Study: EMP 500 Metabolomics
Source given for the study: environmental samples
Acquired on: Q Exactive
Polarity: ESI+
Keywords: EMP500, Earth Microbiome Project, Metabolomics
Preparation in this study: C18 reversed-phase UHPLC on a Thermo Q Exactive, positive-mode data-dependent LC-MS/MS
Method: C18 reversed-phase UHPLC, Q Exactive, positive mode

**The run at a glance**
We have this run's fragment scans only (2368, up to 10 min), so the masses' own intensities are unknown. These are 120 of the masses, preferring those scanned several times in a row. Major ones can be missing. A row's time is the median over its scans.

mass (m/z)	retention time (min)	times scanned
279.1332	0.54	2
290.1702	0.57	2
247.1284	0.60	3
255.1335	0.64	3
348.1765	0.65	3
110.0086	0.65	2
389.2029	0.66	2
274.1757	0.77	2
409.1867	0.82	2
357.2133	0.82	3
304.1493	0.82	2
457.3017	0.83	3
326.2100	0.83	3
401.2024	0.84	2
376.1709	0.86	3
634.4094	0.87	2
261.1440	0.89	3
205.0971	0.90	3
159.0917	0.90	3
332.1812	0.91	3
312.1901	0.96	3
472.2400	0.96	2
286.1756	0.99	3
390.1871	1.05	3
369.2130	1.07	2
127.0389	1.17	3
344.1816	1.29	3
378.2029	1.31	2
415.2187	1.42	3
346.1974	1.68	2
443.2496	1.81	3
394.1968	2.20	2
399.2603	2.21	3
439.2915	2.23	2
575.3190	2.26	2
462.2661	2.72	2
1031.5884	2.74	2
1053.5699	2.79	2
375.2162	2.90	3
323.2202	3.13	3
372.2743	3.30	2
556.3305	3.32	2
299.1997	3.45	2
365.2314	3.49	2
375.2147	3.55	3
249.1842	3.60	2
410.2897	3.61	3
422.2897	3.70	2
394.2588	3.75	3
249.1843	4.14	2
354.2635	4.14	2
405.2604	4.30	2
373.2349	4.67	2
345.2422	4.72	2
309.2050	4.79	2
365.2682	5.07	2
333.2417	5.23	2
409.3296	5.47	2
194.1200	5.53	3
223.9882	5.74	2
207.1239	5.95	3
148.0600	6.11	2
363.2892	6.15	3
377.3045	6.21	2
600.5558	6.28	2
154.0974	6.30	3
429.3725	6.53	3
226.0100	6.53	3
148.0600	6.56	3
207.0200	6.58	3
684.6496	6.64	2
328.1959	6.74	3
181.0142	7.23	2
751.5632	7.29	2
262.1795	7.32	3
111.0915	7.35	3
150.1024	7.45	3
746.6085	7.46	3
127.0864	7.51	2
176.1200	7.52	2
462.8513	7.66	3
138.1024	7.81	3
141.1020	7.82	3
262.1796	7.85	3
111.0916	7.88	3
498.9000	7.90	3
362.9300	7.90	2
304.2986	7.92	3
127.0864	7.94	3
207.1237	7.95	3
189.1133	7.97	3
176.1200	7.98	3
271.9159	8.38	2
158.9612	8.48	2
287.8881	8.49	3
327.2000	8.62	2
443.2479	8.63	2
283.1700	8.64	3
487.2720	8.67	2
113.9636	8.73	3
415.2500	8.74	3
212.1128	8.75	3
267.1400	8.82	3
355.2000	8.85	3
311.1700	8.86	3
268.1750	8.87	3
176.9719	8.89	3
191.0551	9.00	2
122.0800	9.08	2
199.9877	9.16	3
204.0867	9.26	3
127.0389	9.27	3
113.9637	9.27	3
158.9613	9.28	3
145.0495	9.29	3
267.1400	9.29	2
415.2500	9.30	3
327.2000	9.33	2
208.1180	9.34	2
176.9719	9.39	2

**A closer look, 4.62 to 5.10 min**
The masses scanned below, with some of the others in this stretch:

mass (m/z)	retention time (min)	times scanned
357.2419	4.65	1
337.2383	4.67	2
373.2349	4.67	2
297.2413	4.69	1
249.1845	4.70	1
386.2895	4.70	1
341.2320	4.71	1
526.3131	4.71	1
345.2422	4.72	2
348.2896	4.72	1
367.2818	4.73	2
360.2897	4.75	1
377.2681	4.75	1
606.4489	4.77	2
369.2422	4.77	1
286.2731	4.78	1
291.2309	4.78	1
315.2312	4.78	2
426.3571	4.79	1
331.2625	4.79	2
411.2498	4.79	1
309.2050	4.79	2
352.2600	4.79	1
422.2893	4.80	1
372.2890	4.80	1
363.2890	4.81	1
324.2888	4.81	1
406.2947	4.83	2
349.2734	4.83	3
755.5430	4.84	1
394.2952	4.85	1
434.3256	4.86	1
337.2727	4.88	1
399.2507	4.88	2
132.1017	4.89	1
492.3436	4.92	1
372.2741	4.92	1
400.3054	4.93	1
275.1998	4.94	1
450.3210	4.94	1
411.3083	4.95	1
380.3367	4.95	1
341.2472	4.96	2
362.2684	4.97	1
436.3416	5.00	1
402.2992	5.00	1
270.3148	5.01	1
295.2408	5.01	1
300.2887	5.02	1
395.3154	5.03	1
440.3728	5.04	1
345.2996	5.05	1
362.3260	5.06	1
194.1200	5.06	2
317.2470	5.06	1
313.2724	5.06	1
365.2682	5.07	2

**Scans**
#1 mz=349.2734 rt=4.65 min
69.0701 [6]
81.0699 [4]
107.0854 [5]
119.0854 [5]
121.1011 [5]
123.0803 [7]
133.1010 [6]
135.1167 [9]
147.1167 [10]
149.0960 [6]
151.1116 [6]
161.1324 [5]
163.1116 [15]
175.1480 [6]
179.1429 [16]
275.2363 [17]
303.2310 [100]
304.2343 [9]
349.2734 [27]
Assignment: Level 3: related to the [M+H]+ ion of 6-Oxocativic acid, CC1=CC(=O)C2C(C)(C)CCCC2(C)C1CCC(C)CC(=O)O, with +C2H4 (+28.0313 Da). Likely C22H36O3, observed as [M+H]+. The scaffold is a hypothesis.
Fragment ions: m/z 349.2734 C22H37O3+ precursor; m/z 303.2310 C20H31O2+; m/z 275.2363 C19H31O+; m/z 179.1429 C12H19O+; m/z 175.1480 C13H19+; m/z 163.1116 C11H15O+; m/z 161.1324 C12H17+; m/z 151.1116 C10H15O+; m/z 149.0960 C10H13O+; m/z 147.1167 C11H15+; m/z 135.1167 C10H15+; m/z 133.1010 C10H13+; m/z 123.0803 C8H11O+; m/z 121.1011 C9H13+; m/z 119.0854 C9H11+; m/z 107.0854 C8H11+; m/z 81.0699 C6H9+

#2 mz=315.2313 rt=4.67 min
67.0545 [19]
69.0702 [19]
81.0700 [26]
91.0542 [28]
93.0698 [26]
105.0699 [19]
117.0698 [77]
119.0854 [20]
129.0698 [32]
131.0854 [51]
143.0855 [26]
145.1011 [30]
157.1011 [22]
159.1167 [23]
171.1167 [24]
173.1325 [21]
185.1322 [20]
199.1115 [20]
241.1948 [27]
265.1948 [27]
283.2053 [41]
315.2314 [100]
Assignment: Composition C21H31O2+; not identified further. Estimated probability 1.00.
Fragment ions: m/z 315.2314 C21H31O2+ precursor; m/z 283.2053 C20H27O+; m/z 265.1948 C20H25+; m/z 241.1948 C18H25+; m/z 199.1115 C14H15O+; m/z 185.1322 C14H17+; m/z 173.1325 C13H17+; m/z 171.1167 C13H15+; m/z 159.1167 C12H15+; m/z 157.1011 C12H13+; m/z 145.1011 C11H13+; m/z 143.0855 C11H11+; m/z 131.0854 C10H11+; m/z 129.0698 C10H9+; m/z 119.0854 C9H11+; m/z 117.0698 C9H9+; m/z 105.0699 C8H9+; m/z 93.0698 C7H9+; m/z 91.0542 C7H7+; m/z 81.0700 C6H9+; m/z 69.0702 C5H9+; m/z 67.0545 C5H7+

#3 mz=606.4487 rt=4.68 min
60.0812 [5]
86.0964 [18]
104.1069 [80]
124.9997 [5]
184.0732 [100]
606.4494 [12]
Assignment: [M+H]+ of LPC 24:1, C32H64NO7P (rule-based lipid annotation). Double-bond position and branching are not determined.
Fragment ions: m/z 606.4494 C32H65NO7P+ precursor; m/z 184.0732 C5H15NO4P+; m/z 124.9997 C2H6O4P+; m/z 104.1069 C5H14NO+; m/z 86.0964 C5H12N+; m/z 60.0812 C3H10N+

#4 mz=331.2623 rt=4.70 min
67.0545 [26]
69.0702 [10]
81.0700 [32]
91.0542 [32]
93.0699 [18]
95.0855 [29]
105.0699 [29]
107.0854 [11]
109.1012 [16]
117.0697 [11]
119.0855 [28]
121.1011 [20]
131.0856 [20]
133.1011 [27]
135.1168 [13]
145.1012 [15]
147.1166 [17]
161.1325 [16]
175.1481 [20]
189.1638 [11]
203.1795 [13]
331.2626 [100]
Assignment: Composition C22H35O2+; not identified further. Estimated probability 1.00. Class: Fatty Acyls.
Fragment ions: m/z 331.2626 C22H35O2+ precursor; m/z 203.1795 C15H23+; m/z 189.1638 C14H21+; m/z 175.1481 C13H19+; m/z 161.1325 C12H17+; m/z 147.1166 C11H15+; m/z 145.1012 C11H13+; m/z 135.1168 C10H15+; m/z 133.1011 C10H13+; m/z 131.0856 C10H11+; m/z 121.1011 C9H13+; m/z 119.0855 C9H11+; m/z 117.0697 C9H9+; m/z 109.1012 C8H13+; m/z 107.0854 C8H11+; m/z 105.0699 C8H9+; m/z 95.0855 C7H11+; m/z 93.0699 C7H9+; m/z 91.0542 C7H7+; m/z 81.0700 C6H9+; m/z 69.0702 C5H9+; m/z 67.0545 C5H7+

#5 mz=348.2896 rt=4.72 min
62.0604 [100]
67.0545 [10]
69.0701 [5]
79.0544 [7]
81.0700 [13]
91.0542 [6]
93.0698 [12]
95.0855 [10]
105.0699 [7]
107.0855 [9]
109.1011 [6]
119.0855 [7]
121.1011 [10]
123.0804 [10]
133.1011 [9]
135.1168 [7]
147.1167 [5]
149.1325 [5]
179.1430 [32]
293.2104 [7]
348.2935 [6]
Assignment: Level 3: NAE 20:4 | C22H37NO2 | [M+H]+. The chain is known only by its carbons and double bonds.
Fragment ions: m/z 348.2935 C22H38NO2+ precursor; m/z 179.1430 C12H19O+; m/z 149.1325 C11H17+; m/z 147.1167 C11H15+; m/z 135.1168 C10H15+; m/z 133.1011 C10H13+; m/z 123.0804 C8H11O+; m/z 121.1011 C9H13+; m/z 119.0855 C9H11+; m/z 109.1011 C8H13+; m/z 107.0855 C8H11+; m/z 105.0699 C8H9+; m/z 95.0855 C7H11+; m/z 93.0698 C7H9+; m/z 91.0542 C7H7+; m/z 81.0700 C6H9+; m/z 79.0544 C6H7+; m/z 69.0701 C5H9+; m/z 67.0545 C5H7+; m/z 62.0604 C2H8NO+

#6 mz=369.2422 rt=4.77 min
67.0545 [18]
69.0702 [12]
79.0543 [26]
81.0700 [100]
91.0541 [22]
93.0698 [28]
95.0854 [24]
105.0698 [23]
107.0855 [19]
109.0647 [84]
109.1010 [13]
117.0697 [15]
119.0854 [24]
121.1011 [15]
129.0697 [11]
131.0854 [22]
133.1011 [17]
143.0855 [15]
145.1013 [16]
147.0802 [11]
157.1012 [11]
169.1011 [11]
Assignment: Composition C24H33O3+; not identified further. Estimated probability 0.95.
Fragment ions: m/z 169.1011 C13H13+; m/z 157.1012 C12H13+; m/z 147.0802 C10H11O+; m/z 145.1013 C11H13+; m/z 143.0855 C11H11+; m/z 133.1011 C10H13+; m/z 131.0854 C10H11+; m/z 129.0697 C10H9+; m/z 121.1011 C9H13+; m/z 119.0854 C9H11+; m/z 117.0697 C9H9+; m/z 109.1010 C8H13+; m/z 109.0647 C7H9O+; m/z 107.0855 C8H11+; m/z 105.0698 C8H9+; m/z 95.0854 C7H11+; m/z 93.0698 C7H9+; m/z 91.0541 C7H7+; m/z 81.0700 C6H9+; m/z 79.0543 C6H7+; m/z 69.0702 C5H9+; m/z 67.0545 C5H7+

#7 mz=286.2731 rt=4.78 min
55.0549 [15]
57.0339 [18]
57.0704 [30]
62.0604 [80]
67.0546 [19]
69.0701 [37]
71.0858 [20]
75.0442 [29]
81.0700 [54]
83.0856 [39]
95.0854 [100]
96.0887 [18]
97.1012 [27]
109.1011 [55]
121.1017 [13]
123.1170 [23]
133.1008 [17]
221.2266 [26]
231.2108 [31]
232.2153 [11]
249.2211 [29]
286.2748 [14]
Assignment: NAE 15:0, C17H35NO2, [M+H]+; N-acylethanolamine by its class-specific fragments.
Fragment ions: m/z 286.2748 C17H36NO2+ precursor; m/z 221.2266 C16H29+; m/z 133.1008 C10H13+; m/z 123.1170 C9H15+; m/z 121.1017 C9H13+; m/z 109.1011 C8H13+; m/z 97.1012 C7H13+; m/z 95.0854 C7H11+; m/z 83.0856 C6H11+; m/z 81.0700 C6H9+; m/z 75.0442 C3H7O2+; m/z 71.0858 C5H11+; m/z 69.0701 C5H9+; m/z 67.0546 C5H7+; m/z 62.0604 C2H8NO+; m/z 57.0704 C4H9+; m/z 57.0339 C3H5O+; m/z 55.0549 C4H7+

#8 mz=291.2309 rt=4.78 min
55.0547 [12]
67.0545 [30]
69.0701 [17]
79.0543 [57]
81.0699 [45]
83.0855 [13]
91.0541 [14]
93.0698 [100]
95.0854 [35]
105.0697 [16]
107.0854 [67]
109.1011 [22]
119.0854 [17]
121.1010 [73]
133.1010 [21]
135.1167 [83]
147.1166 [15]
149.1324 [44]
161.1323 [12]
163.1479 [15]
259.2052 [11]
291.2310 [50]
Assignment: Composition C19H31O2+; not identified further. Estimated probability 1.00. Class: Fatty Acyls.
Fragment ions: m/z 291.2310 C19H31O2+ precursor; m/z 259.2052 C18H27O+; m/z 163.1479 C12H19+; m/z 161.1323 C12H17+; m/z 149.1324 C11H17+; m/z 147.1166 C11H15+; m/z 135.1167 C10H15+; m/z 133.1010 C10H13+; m/z 121.1010 C9H13+; m/z 119.0854 C9H11+; m/z 109.1011 C8H13+; m/z 107.0854 C8H11+; m/z 105.0697 C8H9+; m/z 95.0854 C7H11+; m/z 93.0698 C7H9+; m/z 91.0541 C7H7+; m/z 83.0855 C6H11+; m/z 81.0699 C6H9+; m/z 79.0543 C6H7+; m/z 69.0701 C5H9+; m/z 67.0545 C5H7+; m/z 55.0547 C4H7+

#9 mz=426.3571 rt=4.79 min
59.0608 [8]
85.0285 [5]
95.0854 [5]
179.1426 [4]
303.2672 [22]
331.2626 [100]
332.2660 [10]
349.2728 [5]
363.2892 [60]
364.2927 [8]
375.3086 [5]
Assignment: C25H48NO4+; most likely C25H44O4 as [M+NH4]+. No structure assigned. Estimated probability 0.96. Class: Fatty Acyls.
Fragment ions: m/z 363.2892 C23H39O3+; m/z 349.2728 C22H37O3+; m/z 331.2626 C22H35O2+; m/z 179.1426 C12H19O+; m/z 95.0854 C7H11+; m/z 85.0285 C4H5O2+

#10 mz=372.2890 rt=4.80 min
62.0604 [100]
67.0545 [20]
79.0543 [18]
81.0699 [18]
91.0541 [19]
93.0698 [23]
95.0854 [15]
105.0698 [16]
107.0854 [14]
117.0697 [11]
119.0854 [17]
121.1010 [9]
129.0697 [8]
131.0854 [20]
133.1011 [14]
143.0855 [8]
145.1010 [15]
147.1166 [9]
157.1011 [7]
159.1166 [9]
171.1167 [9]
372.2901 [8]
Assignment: N-acylethanolamine; NAE 22:6; C24H37NO2; [M+H]+.
Fragment ions: m/z 372.2901 C24H38NO2+ precursor; m/z 171.1167 C13H15+; m/z 159.1166 C12H15+; m/z 157.1011 C12H13+; m/z 147.1166 C11H15+; m/z 145.1010 C11H13+; m/z 143.0855 C11H11+; m/z 133.1011 C10H13+; m/z 131.0854 C10H11+; m/z 129.0697 C10H9+; m/z 121.1010 C9H13+; m/z 119.0854 C9H11+; m/z 117.0697 C9H9+; m/z 107.0854 C8H11+; m/z 105.0698 C8H9+; m/z 95.0854 C7H11+; m/z 93.0698 C7H9+; m/z 91.0541 C7H7+; m/z 81.0699 C6H9+; m/z 79.0543 C6H7+; m/z 67.0545 C5H7+; m/z 62.0604 C2H8NO+

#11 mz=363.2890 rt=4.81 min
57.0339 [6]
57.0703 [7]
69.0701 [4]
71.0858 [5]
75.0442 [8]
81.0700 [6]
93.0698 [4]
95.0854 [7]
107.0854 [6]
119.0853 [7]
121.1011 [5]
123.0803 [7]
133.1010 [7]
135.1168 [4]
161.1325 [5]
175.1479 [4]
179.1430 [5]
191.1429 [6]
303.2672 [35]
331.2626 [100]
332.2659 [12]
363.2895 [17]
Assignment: C23H39O3+; most likely C23H38O3 as [M+H]+. No structure assigned. Estimated probability 0.87.
Fragment ions: m/z 363.2895 C23H39O3+ precursor; m/z 331.2626 C22H35O2+; m/z 303.2672 C21H35O+; m/z 191.1429 C13H19O+; m/z 179.1430 C12H19O+; m/z 175.1479 C13H19+; m/z 161.1325 C12H17+; m/z 135.1168 C10H15+; m/z 133.1010 C10H13+; m/z 123.0803 C8H11O+; m/z 121.1011 C9H13+; m/z 119.0853 C9H11+; m/z 107.0854 C8H11+; m/z 95.0854 C7H11+; m/z 93.0698 C7H9+; m/z 81.0700 C6H9+; m/z 75.0442 C3H7O2+; m/z 71.0858 C5H11+; m/z 69.0701 C5H9+; m/z 57.0703 C4H9+; m/z 57.0339 C3H5O+

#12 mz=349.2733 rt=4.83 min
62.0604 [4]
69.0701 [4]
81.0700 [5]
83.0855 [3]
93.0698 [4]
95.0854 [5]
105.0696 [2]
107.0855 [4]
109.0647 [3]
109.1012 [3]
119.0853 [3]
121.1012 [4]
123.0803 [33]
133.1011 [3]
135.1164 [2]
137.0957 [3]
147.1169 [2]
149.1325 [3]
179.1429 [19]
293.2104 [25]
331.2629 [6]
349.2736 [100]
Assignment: Composition C22H37O3+; not identified further. Estimated probability 1.00.
Fragment ions: m/z 349.2736 C22H37O3+ precursor; m/z 331.2629 C22H35O2+; m/z 293.2104 C18H29O3+; m/z 179.1429 C12H19O+; m/z 149.1325 C11H17+; m/z 147.1169 C11H15+; m/z 137.0957 C9H13O+; m/z 135.1164 C10H15+; m/z 133.1011 C10H13+; m/z 123.0803 C8H11O+; m/z 121.1012 C9H13+; m/z 119.0853 C9H11+; m/z 109.1012 C8H13+; m/z 109.0647 C7H9O+; m/z 107.0855 C8H11+; m/z 105.0696 C8H9+; m/z 95.0854 C7H11+; m/z 93.0698 C7H9+; m/z 83.0855 C6H11+; m/z 81.0700 C6H9+; m/z 69.0701 C5H9+

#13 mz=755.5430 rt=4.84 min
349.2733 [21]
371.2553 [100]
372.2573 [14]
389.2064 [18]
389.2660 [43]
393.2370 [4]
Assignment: Tentative composition C44H76NaO8+. This ion alone may not settle the call. Estimated probability 0.69.
Fragment ions: m/z 389.2660 C22H38NaO4+; m/z 371.2553 C22H36NaO3+; m/z 349.2733 C22H37O3+

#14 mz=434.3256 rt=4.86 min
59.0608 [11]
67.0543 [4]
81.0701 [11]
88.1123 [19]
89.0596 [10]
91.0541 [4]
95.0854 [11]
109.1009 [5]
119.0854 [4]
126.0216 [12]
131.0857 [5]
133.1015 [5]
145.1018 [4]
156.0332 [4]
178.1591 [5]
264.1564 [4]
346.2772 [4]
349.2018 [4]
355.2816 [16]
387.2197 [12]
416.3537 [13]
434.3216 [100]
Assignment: Small ions: 145.1018 C11H13+, 133.1015 C10H13+, 131.0857 C10H11+, 119.0854 C9H11+, 109.1009 C8H13+, 95.0854 C7H11+, 91.0541 C7H7+, 89.0596 C4H9O2+, 88.1123 C5H14N+, 81.0701 C6H9+, 67.0543 C5H7+, 59.0608 C2H7N2+.

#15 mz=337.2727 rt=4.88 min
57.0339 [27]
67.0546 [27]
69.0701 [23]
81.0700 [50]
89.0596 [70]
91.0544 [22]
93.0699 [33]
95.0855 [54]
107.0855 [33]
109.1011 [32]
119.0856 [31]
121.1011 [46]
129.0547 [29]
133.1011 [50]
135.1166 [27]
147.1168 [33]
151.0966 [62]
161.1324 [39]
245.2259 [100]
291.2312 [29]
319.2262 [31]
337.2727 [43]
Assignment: Tentative composition C21H37O3+. Estimated probability 0.85.
Possible structures for C21H36O3 [M+H]+ (probability): Pregnanetriol, CC(O)C1(O)CCC2C3CCC4CC(O)CCC4(C)C3CCC21C 26%; not listed 74%
Fragment ions: m/z 337.2727 C21H37O3+ precursor; m/z 291.2312 C19H31O2+; m/z 245.2259 C18H29+; m/z 161.1324 C12H17+; m/z 147.1168 C11H15+; m/z 135.1166 C10H15+; m/z 133.1011 C10H13+; m/z 129.0547 C6H9O3+; m/z 121.1011 C9H13+; m/z 119.0856 C9H11+; m/z 109.1011 C8H13+; m/z 107.0855 C8H11+; m/z 95.0855 C7H11+; m/z 93.0699 C7H9+; m/z 91.0544 C7H7+; m/z 81.0700 C6H9+; m/z 69.0701 C5H9+; m/z 67.0546 C5H7+; m/z 57.0339 C3H5O+

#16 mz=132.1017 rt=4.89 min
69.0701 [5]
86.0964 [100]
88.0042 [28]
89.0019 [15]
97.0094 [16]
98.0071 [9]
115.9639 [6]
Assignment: C6H14NO2+; most likely C6H13NO2 as [M+H]+. No structure assigned. Estimated probability 1.00. Class: Carboxylic acids and derivatives.
Possible structures for C6H13NO2 [M+H]+ (probability): Leucine, CC(C)CC(N)C(=O)O 13%; Isoleucine, CCC(C)C(N)C(=O)O 6%; Norleucine, CCCCC(N)C(=O)O 4%; not listed 77%
Fragment ions: m/z 86.0964 C5H12N+; m/z 69.0701 C5H9+

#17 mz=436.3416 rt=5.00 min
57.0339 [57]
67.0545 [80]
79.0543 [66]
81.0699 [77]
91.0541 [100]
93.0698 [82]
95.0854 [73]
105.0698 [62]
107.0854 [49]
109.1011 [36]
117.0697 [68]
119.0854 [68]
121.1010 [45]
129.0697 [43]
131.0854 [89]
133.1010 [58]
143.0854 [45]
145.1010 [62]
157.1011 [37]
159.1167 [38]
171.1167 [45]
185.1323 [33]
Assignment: Tentatively the lipid MG 23:5 (C26H42O4, [M+NH4]+). Estimated probability 0.64.
Fragment ions: m/z 185.1323 C14H17+; m/z 171.1167 C13H15+; m/z 159.1167 C12H15+; m/z 157.1011 C12H13+; m/z 145.1010 C11H13+; m/z 143.0854 C11H11+; m/z 133.1010 C10H13+; m/z 131.0854 C10H11+; m/z 129.0697 C10H9+; m/z 121.1010 C9H13+; m/z 119.0854 C9H11+; m/z 117.0697 C9H9+; m/z 109.1011 C8H13+; m/z 107.0854 C8H11+; m/z 105.0698 C8H9+; m/z 95.0854 C7H11+; m/z 93.0698 C7H9+; m/z 91.0541 C7H7+; m/z 81.0699 C6H9+; m/z 79.0543 C6H7+; m/z 67.0545 C5H7+; m/z 57.0339 C3H5O+

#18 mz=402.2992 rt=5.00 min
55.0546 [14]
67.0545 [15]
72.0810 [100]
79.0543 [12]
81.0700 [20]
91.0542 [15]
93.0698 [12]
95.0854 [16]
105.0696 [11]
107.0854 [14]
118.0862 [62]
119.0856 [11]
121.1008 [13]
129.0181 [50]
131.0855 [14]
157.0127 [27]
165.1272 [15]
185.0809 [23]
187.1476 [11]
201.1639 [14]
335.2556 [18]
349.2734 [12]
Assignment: C25H40NO3+; most likely C25H39NO3 as [M+H]+. No structure assigned. Estimated probability 0.81. Class: Carboxylic acids and derivatives.
Fragment ions: m/z 349.2734 C22H37O3+; m/z 201.1639 C15H21+; m/z 187.1476 C14H19+; m/z 165.1272 C11H17O+; m/z 131.0855 C10H11+; m/z 121.1008 C9H13+; m/z 119.0856 C9H11+; m/z 118.0862 C5H12NO2+; m/z 107.0854 C8H11+; m/z 105.0696 C8H9+; m/z 95.0854 C7H11+; m/z 93.0698 C7H9+; m/z 91.0542 C7H7+; m/z 81.0700 C6H9+; m/z 79.0543 C6H7+; m/z 72.0810 C4H10N+; m/z 67.0545 C5H7+; m/z 55.0546 C4H7+

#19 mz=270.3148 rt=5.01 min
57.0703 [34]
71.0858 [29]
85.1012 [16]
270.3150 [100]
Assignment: Composition C18H40N+; not identified further. Estimated probability 1.00. Class: Organonitrogen compounds.
Fragment ions: m/z 270.3150 C18H40N+ precursor; m/z 85.1012 C6H13+; m/z 71.0858 C5H11+; m/z 57.0703 C4H9+

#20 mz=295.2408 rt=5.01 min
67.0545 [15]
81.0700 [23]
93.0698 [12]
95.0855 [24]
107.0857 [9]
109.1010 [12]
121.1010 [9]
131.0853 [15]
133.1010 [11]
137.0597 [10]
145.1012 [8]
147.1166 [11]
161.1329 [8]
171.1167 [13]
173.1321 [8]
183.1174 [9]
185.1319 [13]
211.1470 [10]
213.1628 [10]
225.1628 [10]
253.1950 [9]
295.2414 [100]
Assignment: Tentative composition C22H31+. A better scan would help confirm this. Estimated probability 0.80.
Fragment ions: m/z 295.2414 C22H31+ precursor; m/z 253.1950 C19H25+; m/z 225.1628 C17H21+; m/z 213.1628 C16H21+; m/z 211.1470 C16H19+; m/z 185.1319 C14H17+; m/z 183.1174 C14H15+; m/z 173.1321 C13H17+; m/z 171.1167 C13H15+; m/z 161.1329 C12H17+; m/z 147.1166 C11H15+; m/z 145.1012 C11H13+; m/z 133.1010 C10H13+; m/z 131.0853 C10H11+; m/z 121.1010 C9H13+; m/z 109.1010 C8H13+; m/z 107.0857 C8H11+; m/z 95.0855 C7H11+; m/z 93.0698 C7H9+; m/z 81.0700 C6H9+; m/z 67.0545 C5H7+

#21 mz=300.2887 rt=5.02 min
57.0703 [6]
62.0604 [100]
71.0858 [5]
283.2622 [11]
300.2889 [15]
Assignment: Putatively Palmitoylethanolamide (C18H37NO2, [M+H]+): CCCCCCCCCCCCCCCC(=O)NCCO Shorthand NAE 16:0. Chain, branch and double-bond positions are not determined. Class: Organic acids and derivatives > Carboximidic acids and derivatives.
Fragment ions: m/z 300.2889 C18H38NO2+ precursor; m/z 283.2622 C18H35O2+; m/z 71.0858 C5H11+; m/z 62.0604 C2H8NO+; m/z 57.0703 C4H9+

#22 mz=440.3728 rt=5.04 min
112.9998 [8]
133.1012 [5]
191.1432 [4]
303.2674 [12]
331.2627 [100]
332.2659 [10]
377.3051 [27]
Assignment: Composition C26H50NO4+; not identified further. A better scan would help confirm this. Some main peaks are unassigned, so the spectrum may be mixed.

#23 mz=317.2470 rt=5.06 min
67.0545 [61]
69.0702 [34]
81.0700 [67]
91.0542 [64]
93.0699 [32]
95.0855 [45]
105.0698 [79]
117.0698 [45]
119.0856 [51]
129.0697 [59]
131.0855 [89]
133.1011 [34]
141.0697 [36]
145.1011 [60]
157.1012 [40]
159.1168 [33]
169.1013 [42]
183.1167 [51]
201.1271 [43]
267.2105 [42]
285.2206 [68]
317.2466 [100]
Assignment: Composition C21H33O2+; not identified further. Estimated probability 1.00.
Fragment ions: m/z 317.2466 C21H33O2+ precursor; m/z 285.2206 C20H29O+; m/z 267.2105 C20H27+; m/z 201.1271 C14H17O+; m/z 169.1013 C13H13+; m/z 159.1168 C12H15+; m/z 157.1012 C12H13+; m/z 145.1011 C11H13+; m/z 141.0697 C11H9+; m/z 133.1011 C10H13+; m/z 131.0855 C10H11+; m/z 129.0697 C10H9+; m/z 119.0856 C9H11+; m/z 117.0698 C9H9+; m/z 105.0698 C8H9+; m/z 95.0855 C7H11+; m/z 93.0699 C7H9+; m/z 91.0542 C7H7+; m/z 81.0700 C6H9+; m/z 69.0702 C5H9+; m/z 67.0545 C5H7+

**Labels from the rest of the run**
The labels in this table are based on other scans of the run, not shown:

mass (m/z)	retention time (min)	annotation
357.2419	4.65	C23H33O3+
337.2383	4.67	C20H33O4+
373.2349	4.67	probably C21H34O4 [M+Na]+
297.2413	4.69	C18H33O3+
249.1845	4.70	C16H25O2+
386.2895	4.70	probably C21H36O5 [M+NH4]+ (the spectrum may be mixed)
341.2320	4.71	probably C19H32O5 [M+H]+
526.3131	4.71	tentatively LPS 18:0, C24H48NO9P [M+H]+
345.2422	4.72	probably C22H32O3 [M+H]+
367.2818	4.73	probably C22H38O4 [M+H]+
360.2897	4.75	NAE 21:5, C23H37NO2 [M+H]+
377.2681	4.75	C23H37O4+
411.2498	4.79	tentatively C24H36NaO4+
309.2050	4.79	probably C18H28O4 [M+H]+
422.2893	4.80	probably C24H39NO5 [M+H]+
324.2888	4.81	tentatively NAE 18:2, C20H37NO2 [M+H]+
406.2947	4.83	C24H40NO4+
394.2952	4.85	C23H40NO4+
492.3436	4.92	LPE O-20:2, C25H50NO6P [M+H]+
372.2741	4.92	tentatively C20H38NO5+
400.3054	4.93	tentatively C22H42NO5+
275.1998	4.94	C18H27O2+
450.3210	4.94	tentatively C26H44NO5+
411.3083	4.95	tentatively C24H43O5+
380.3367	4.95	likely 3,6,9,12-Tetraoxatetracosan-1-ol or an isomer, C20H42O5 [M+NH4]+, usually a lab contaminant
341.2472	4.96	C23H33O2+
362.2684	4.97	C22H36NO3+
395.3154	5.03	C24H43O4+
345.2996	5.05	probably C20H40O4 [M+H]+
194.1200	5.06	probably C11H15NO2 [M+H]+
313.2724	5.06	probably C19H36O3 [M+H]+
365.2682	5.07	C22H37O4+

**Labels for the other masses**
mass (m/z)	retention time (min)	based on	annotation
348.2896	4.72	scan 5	NAE 20:4, C22H37NO2 [M+H]+
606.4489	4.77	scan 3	LPC 24:1, C32H64NO7P [M+H]+
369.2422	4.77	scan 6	C24H33O3+
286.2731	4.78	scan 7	NAE 15:0, C17H35NO2 [M+H]+
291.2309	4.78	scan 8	C19H31O2+
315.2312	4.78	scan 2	C21H31O2+
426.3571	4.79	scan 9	probably C25H44O4 [M+NH4]+
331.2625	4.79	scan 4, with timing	probably [M+H-NH3]+ of the molecule that gives 348.2896 (NAE 20:4)
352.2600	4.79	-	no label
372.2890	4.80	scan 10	NAE 22:6, C24H37NO2 [M+H]+
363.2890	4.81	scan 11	probably C23H38O3 [M+H]+
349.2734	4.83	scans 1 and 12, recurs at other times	probably C22H36O3 [M+H]+ (perhaps background, or a peak's tail)
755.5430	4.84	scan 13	tentatively C44H76NaO8+
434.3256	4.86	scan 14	no label
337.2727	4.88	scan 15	tentatively C21H37O3+
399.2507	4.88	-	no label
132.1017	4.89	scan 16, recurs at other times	probably C6H13NO2 [M+H]+ (perhaps background, or a peak's tail)
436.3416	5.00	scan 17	tentatively MG 23:5, C26H42O4 [M+NH4]+
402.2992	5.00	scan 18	probably C25H39NO3 [M+H]+
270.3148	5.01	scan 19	C18H40N+
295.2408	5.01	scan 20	tentatively C22H31+
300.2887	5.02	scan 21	putatively Palmitoylethanolamide or an isomer, C18H37NO2 [M+H]+
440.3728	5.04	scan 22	probably C26H50NO4+ (the spectrum may be mixed)
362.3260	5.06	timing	probably [M+NH4]+ of the molecule that gives 345.2996 (C20H40O4)
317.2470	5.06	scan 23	C21H33O2+

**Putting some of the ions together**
- At 4.72 min, 2 masses probably come from one molecule, NAE 20:4 (C22H37NO2): 348.2896 [M+H]+ and 331.2625 [M+H-NH3]+.
- At 5.05 min, 2 masses probably come from one molecule, C20H40O4: 345.2996 [M+H]+ and 362.3260 [M+NH4]+.